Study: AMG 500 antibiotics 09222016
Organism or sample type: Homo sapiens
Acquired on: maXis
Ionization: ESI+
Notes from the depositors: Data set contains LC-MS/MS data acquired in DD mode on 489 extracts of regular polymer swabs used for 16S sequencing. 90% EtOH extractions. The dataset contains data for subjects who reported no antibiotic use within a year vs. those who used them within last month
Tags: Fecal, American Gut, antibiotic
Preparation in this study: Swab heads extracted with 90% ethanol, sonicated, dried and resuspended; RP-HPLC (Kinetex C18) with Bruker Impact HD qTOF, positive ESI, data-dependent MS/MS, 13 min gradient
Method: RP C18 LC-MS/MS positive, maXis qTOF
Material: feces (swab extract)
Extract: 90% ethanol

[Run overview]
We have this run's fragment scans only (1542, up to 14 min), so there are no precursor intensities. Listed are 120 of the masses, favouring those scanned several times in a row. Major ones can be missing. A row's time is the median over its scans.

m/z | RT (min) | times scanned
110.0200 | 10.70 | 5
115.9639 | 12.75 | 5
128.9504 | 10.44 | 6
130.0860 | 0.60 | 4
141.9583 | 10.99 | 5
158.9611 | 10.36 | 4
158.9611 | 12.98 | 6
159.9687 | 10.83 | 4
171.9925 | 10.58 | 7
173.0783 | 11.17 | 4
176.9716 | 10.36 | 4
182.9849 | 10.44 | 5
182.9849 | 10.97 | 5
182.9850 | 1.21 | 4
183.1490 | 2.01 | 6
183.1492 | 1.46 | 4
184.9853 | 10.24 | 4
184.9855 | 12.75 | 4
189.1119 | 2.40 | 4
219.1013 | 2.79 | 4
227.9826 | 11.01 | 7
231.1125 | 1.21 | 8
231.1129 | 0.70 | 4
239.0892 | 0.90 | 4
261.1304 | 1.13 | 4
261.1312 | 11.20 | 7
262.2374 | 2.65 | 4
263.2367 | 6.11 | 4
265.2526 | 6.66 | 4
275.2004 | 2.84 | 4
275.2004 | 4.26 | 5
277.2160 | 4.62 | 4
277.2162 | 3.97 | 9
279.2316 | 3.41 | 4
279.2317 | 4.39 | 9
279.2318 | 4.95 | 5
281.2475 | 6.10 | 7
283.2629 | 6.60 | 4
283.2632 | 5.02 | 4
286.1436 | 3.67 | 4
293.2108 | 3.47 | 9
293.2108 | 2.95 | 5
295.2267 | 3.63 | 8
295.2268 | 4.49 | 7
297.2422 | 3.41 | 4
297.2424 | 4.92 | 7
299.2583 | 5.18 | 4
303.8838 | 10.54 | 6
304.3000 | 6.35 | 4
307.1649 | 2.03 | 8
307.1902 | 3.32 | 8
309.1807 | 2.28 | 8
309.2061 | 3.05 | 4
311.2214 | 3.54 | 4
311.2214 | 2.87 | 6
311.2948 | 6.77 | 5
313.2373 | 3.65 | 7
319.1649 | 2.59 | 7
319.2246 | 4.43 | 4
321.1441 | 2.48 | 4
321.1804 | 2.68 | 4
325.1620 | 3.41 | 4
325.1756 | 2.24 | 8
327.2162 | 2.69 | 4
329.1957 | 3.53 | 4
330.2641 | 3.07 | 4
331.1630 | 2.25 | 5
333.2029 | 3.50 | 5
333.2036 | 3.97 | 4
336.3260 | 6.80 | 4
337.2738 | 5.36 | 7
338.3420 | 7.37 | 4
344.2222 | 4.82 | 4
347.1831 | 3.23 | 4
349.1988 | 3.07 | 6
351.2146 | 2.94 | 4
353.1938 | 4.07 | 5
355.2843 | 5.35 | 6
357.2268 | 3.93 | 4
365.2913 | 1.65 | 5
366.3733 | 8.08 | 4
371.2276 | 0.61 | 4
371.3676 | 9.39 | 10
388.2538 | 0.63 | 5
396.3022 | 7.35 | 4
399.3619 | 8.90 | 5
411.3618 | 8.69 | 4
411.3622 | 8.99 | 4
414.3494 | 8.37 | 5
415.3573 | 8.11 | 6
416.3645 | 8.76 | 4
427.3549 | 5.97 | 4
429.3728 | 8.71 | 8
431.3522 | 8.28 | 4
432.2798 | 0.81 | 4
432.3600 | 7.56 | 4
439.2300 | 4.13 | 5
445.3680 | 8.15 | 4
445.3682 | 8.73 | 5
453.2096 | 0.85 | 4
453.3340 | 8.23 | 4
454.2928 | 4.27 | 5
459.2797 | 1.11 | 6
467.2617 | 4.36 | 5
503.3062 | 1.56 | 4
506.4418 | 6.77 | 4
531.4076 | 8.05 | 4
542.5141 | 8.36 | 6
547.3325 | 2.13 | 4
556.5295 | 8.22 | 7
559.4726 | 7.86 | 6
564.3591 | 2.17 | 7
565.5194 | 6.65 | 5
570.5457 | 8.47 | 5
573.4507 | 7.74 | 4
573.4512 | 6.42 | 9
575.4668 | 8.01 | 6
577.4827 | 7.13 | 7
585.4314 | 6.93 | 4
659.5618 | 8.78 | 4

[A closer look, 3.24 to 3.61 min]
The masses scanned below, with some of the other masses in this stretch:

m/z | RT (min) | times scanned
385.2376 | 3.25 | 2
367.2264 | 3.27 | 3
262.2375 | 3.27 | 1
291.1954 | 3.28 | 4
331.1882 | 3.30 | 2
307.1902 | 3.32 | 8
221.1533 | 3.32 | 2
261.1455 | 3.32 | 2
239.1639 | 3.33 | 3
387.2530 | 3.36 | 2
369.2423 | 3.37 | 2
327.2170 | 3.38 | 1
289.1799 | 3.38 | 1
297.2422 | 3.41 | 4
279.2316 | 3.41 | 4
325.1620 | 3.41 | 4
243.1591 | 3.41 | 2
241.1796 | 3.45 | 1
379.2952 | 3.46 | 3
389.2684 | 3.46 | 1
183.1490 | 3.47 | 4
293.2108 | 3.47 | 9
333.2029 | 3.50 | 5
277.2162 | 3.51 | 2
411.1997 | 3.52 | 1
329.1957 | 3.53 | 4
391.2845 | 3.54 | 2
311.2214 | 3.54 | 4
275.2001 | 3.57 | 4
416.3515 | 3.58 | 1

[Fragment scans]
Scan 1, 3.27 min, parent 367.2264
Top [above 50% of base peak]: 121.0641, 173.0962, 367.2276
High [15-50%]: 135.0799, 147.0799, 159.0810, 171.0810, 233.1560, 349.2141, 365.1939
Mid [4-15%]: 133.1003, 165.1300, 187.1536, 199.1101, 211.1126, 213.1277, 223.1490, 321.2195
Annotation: Composition C24H31O3+; not identified further. Estimated probability 0.99. Likely class: Steroids and steroid derivatives.
Annotated peaks: 367.2276 C24H31O3+ (precursor); 349.2141 C24H29O2+ (loss of H2O); 321.2195 C23H29O+ (loss of CH2O2); 213.1277 C15H17O+; 173.0962 C12H13O+; 171.0810 C12H11O+; 159.0810 C11H11O+; 147.0799 C10H11O+; 135.0799 C9H11O+; 133.1003 C10H13+; 121.0641 C8H9O+

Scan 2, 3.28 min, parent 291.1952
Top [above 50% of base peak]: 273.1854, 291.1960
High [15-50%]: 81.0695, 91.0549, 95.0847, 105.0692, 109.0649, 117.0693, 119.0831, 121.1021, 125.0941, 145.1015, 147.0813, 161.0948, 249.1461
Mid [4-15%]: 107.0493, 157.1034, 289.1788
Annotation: Composition C18H27O3+; not identified further. Estimated probability 1.00.
Annotated peaks: 291.1960 C18H27O3+ (precursor); 273.1854 C18H25O2+ (loss of H2O); 161.0948 C11H13O+; 145.1015 C11H13+; 117.0693 C9H9+; 109.0649 C7H9O+; 107.0493 C7H7O+; 105.0692 C8H9+; 95.0847 C7H11+; 91.0549 C7H7+; 81.0695 C6H9+

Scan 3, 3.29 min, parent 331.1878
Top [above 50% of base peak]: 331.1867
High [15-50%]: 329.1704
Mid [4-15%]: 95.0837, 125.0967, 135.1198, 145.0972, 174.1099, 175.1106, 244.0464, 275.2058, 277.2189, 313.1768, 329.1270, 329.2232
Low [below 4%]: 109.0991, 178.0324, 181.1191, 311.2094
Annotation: Best ion formula, uncertain: C18H28NaO4+.

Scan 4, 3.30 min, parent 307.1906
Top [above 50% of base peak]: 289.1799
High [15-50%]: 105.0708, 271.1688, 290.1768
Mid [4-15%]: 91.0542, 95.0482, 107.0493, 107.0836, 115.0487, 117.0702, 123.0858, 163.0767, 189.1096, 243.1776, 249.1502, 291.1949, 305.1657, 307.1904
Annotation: Composition C18H27O4+; not identified further. Estimated probability 0.97.
Annotated peaks: 307.1904 C18H27O4+ (precursor); 289.1799 C18H25O3+ (loss of H2O); 271.1688 C18H23O2+ (loss of 2 H2O); 117.0702 C9H9+; 107.0493 C7H7O+; 95.0482 C6H7O+; 91.0542 C7H7+

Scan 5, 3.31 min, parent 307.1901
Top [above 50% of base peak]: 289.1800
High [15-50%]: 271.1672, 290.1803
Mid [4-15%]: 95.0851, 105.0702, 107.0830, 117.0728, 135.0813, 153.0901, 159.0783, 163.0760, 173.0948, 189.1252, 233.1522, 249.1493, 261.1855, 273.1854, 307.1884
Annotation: Composition C18H27O4+; not identified further. Estimated probability 0.99.
Annotated peaks: 307.1884 C18H27O4+ (precursor); 289.1800 C18H25O3+ (loss of H2O); 261.1855 C17H25O2+ (loss of CH2O2); 233.1522 C15H21O2+ (loss of C3H6O2); 173.0948 C12H13O+; 153.0901 C9H13O2+; 105.0702 C8H9+; 95.0851 C7H11+

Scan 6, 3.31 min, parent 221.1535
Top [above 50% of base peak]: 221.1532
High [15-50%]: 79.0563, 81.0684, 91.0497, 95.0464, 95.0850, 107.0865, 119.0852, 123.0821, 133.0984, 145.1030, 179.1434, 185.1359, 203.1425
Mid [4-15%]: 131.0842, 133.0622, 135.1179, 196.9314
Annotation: Composition C14H21O2+; not identified further.

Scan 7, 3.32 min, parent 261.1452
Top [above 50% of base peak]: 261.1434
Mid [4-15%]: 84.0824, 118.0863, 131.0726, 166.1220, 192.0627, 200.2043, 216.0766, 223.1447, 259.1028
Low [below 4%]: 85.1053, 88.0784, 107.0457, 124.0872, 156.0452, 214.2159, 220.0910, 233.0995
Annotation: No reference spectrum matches. No confident formula. Fragments with one fitting formula: 118.0863 C5H12NO2+.

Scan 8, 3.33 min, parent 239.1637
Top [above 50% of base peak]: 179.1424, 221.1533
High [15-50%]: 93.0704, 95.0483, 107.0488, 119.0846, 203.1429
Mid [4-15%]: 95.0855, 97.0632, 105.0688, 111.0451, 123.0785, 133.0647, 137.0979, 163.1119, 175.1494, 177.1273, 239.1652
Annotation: Composition C14H23O3+; not identified further. Estimated probability 1.00.
Annotated peaks: 239.1652 C14H23O3+ (precursor); 221.1533 C14H21O2+ (loss of H2O); 203.1429 C14H19O+ (loss of 2 H2O); 179.1424 C12H19O+ (loss of C2H4O2); 177.1273 C12H17O+ (loss of C2H6O2); 163.1119 C11H15O+ (loss of C3H8O2); 119.0846 C9H11+; 107.0488 C7H7O+; 105.0688 C8H9+; 95.0855 C7H11+; 95.0483 C6H7O+; 93.0704 C7H9+

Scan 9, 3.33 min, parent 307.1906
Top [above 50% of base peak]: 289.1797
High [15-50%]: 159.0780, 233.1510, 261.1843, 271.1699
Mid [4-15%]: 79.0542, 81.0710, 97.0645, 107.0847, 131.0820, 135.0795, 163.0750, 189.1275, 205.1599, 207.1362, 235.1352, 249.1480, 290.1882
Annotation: Composition C18H27O4+; not identified further. Estimated probability 0.99.
Annotated peaks: 290.1882 C18H26O3+•; 289.1797 C18H25O3+ (loss of H2O); 261.1843 C17H25O2+ (loss of CH2O2); 249.1480 C15H21O3+ (loss of C3H6O); 189.1275 C13H17O+; 163.0750 C10H11O2+; 135.0795 C9H11O+; 107.0847 C8H11+; 97.0645 C6H9O+; 79.0542 C6H7+

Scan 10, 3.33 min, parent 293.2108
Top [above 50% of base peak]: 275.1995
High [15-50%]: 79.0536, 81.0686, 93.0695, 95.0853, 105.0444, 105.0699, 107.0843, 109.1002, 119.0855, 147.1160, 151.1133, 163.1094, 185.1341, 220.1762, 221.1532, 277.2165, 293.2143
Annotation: Composition C18H29O3+; not identified further. Estimated probability 1.00.
Annotated peaks: 275.1995 C18H27O2+ (loss of H2O); 221.1532 C14H21O2+ (loss of C4H8O); 147.1160 C11H15+; 119.0855 C9H11+; 109.1002 C8H13+; 107.0843 C8H11+; 105.0699 C8H9+; 95.0853 C7H11+; 93.0695 C7H9+; 79.0536 C6H7+

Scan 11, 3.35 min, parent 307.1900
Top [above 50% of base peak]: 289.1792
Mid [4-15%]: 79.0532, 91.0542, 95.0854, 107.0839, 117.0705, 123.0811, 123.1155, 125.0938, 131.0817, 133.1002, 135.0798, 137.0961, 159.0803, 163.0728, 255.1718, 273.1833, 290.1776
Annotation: Composition C18H27O4+; not identified further. Estimated probability 0.99.
Annotated peaks: 289.1792 C18H25O3+ (loss of H2O); 159.0803 C11H11O+; 137.0961 C9H13O+; 135.0798 C9H11O+; 133.1002 C10H13+; 123.0811 C8H11O+; 117.0705 C9H9+; 95.0854 C7H11+; 91.0542 C7H7+; 79.0532 C6H7+

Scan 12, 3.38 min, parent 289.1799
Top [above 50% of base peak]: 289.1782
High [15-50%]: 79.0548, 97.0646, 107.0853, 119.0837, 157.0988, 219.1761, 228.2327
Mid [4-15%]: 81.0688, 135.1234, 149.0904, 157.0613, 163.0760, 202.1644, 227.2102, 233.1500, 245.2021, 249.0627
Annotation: Composition C18H25O3+; not identified further.

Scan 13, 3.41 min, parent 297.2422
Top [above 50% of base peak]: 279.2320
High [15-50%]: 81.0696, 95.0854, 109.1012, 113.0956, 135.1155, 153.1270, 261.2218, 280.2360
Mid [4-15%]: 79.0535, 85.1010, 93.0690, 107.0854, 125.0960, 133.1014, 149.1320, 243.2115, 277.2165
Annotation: Composition C18H33O3+; not identified further. Estimated probability 1.00.
Annotated peaks: 279.2320 C18H31O2+ (loss of H2O); 261.2218 C18H29O+ (loss of 2 H2O); 153.1270 C10H17O+; 149.1320 C11H17+; 133.1014 C10H13+; 125.0960 C8H13O+; 113.0956 C7H13O+; 109.1012 C8H13+; 107.0854 C8H11+; 95.0854 C7H11+; 93.0690 C7H9+; 85.1010 C6H13+; 81.0696 C6H9+; 79.0535 C6H7+

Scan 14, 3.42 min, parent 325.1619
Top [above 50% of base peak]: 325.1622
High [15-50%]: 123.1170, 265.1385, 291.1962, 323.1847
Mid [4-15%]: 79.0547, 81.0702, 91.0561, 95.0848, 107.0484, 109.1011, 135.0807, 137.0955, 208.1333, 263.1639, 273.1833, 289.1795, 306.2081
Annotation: Best ion formula, uncertain: C15H26NaO6+.

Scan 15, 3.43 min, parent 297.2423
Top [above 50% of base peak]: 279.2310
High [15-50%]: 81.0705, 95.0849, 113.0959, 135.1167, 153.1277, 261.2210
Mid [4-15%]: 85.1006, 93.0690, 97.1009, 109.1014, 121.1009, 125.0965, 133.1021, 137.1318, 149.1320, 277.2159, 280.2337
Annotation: C18H33O3+; most likely C18H32O3 as [M+H]+. No structure assigned. Estimated probability 0.84.
Annotated peaks: 279.2310 C18H31O2+ (loss of H2O); 261.2210 C18H29O+ (loss of 2 H2O); 153.1277 C10H17O+; 149.1320 C11H17+; 137.1318 C10H17+; 135.1167 C10H15+; 125.0965 C8H13O+; 121.1009 C9H13+; 113.0959 C7H13O+; 109.1014 C8H13+; 97.1009 C7H13+; 95.0849 C7H11+; 93.0690 C7H9+; 85.1006 C6H13+; 81.0705 C6H9+

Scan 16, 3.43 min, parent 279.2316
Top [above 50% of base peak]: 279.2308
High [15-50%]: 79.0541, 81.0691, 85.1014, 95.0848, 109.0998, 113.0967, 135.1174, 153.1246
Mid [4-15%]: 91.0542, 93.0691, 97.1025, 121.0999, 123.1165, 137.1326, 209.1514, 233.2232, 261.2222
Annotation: Elutes with scan 15, and the two masses fit one molecule, C18H32O3, as [M+H]+ there and [M+H-H2O]+ here. The ion is then C18H31O2+.

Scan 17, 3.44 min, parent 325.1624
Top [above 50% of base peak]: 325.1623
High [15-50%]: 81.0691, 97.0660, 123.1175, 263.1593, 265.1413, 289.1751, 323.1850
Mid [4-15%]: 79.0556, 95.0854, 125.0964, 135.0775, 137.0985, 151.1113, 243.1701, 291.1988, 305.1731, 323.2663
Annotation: Best ion formula, uncertain: C15H26NaO6+.

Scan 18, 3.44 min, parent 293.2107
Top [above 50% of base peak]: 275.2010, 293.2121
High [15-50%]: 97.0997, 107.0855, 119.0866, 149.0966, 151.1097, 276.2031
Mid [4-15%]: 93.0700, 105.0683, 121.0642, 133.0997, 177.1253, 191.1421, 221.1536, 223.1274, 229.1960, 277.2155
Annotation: Composition C18H29O3+; not identified further. A better scan would help confirm this. Estimated probability 0.98.
Annotated peaks: 293.2121 C18H29O3+ (precursor); 275.2010 C18H27O2+ (loss of H2O); 221.1536 C14H21O2+ (loss of C4H8O); 191.1421 C13H19O+; 149.0966 C10H13O+; 121.0642 C8H9O+; 107.0855 C8H11+; 93.0700 C7H9+

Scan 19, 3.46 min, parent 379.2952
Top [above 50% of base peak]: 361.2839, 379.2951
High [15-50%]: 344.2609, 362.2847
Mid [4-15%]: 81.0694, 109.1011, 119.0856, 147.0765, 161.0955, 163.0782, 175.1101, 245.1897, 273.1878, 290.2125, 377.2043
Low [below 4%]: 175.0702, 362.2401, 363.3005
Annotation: C22H39N2O3+; most likely C22H38N2O3 as [M+H]+. No structure assigned. Estimated probability 0.77.
Annotated peaks: 379.2951 C22H39N2O3+ (precursor); 361.2839 C22H37N2O2+ (loss of H2O); 245.1897 C17H25O+; 161.0955 C11H13O+; 147.0765 C5H11N2O3+; 119.0856 C9H11+; 109.1011 C8H13+; 81.0694 C6H9+

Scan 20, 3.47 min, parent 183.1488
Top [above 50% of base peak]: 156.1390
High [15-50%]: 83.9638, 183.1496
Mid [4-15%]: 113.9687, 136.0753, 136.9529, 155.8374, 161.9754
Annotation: Composition C10H19N2O+; not identified further. A better scan would help confirm this.

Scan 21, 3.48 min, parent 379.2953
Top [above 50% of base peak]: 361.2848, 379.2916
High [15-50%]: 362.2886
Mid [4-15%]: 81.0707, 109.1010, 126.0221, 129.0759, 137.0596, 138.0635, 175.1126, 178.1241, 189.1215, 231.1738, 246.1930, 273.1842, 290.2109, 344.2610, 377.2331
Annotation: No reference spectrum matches. Candidate ion formulas, none certain: C22H39N2O3+ 0.84; C20H44O4P+ 0.14. Top candidate: [M+H]+ of C22H38N2O3. Under C22H39N2O3+: fragment formulas: 361.2848 C22H37N2O2+, 290.2109 C18H28NO2+, 231.1738 C16H23O+, 137.0596 C8H9O2+, 109.1010 C8H13+. Precursor loses H2O to 361.2848.

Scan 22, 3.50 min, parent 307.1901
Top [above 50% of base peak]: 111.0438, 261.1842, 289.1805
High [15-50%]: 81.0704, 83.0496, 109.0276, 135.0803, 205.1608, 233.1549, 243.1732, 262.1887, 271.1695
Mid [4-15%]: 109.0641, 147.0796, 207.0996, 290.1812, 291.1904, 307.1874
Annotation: Composition C18H27O4+; not identified further. Estimated probability 1.00.
Annotated peaks: 307.1874 C18H27O4+ (precursor); 271.1695 C18H23O2+ (loss of 2 H2O); 261.1842 C17H25O2+ (loss of CH2O2); 243.1732 C17H23O+ (loss of CH2O2 + H2O); 147.0796 C10H11O+; 135.0803 C9H11O+; 111.0438 C6H7O2+; 109.0641 C7H9O+; 109.0276 C6H5O2+; 83.0496 C5H7O+; 81.0704 C6H9+

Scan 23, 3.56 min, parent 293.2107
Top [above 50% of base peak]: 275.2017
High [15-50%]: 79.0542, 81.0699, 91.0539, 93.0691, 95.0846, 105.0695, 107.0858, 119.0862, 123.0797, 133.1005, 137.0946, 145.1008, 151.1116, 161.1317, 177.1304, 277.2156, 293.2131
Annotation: Composition C18H29O3+; not identified further. Estimated probability 1.00.
Annotated peaks: 293.2131 C18H29O3+ (precursor); 161.1317 C12H17+; 151.1116 C10H15O+; 145.1008 C11H13+; 133.1005 C10H13+; 123.0797 C8H11O+; 119.0862 C9H11+; 107.0858 C8H11+; 105.0695 C8H9+; 95.0846 C7H11+; 93.0691 C7H9+; 91.0539 C7H7+; 81.0699 C6H9+; 79.0542 C6H7+

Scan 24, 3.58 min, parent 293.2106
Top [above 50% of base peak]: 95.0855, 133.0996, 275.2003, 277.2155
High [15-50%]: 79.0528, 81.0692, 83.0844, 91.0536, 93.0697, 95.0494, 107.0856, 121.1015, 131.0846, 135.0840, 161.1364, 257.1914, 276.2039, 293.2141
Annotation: Composition C18H29O3+; not identified further.

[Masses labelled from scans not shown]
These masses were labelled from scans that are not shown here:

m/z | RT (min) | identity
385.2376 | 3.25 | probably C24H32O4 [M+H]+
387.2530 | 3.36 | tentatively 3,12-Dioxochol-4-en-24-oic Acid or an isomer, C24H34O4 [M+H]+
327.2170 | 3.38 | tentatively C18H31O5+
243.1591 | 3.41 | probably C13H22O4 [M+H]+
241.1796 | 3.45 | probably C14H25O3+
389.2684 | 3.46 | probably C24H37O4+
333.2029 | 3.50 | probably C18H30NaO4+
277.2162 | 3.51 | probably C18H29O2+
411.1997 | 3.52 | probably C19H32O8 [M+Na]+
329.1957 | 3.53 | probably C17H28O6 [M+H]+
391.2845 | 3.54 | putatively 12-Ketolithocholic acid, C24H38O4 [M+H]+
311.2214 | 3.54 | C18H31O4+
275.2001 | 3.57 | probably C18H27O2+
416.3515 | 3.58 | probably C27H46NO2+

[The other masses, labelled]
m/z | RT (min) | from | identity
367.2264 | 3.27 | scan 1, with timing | probably [M+H-H2O]+ of the molecule that gives 385.2376 (C24H32O4)
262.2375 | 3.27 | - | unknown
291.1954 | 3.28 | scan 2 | C18H27O3+
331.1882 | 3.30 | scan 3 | tentatively C18H28NaO4+
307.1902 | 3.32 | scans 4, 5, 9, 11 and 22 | C18H27O4+
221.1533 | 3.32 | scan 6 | probably C14H21O2+
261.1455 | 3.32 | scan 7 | unknown
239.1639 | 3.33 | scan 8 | C14H23O3+
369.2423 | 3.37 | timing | probably [M+H-H2O]+ of the molecule that gives 387.2530 (tentatively 3,12-Dioxochol-4-en-24-oic Acid or an isomer)
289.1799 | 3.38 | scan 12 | probably C18H25O3+
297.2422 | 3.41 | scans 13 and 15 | probably C18H32O3 [M+H]+
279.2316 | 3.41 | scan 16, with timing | probably [M+H-H2O]+ of the molecule that gives 297.2422 (C18H32O3)
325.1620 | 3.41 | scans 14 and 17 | tentatively C15H26NaO6+
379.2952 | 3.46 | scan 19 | probably C22H38N2O3 [M+H]+
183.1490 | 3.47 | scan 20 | probably C10H19N2O+
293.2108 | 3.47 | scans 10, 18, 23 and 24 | C18H29O3+

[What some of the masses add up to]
- At 3.25 min, 2 masses probably come from one molecule, C24H32O4: 385.2376 [M+H]+ and 367.2264 [M+H-H2O]+.
- At 3.36 min, 2 masses probably come from one molecule, tentatively 3,12-Dioxochol-4-en-24-oic Acid or an isomer (C24H34O4): 387.2530 [M+H]+ and 369.2423 [M+H-H2O]+.
- At 3.41 min, 2 masses probably come from one molecule, C18H32O3: 297.2422 [M+H]+ and 279.2316 [M+H-H2O]+.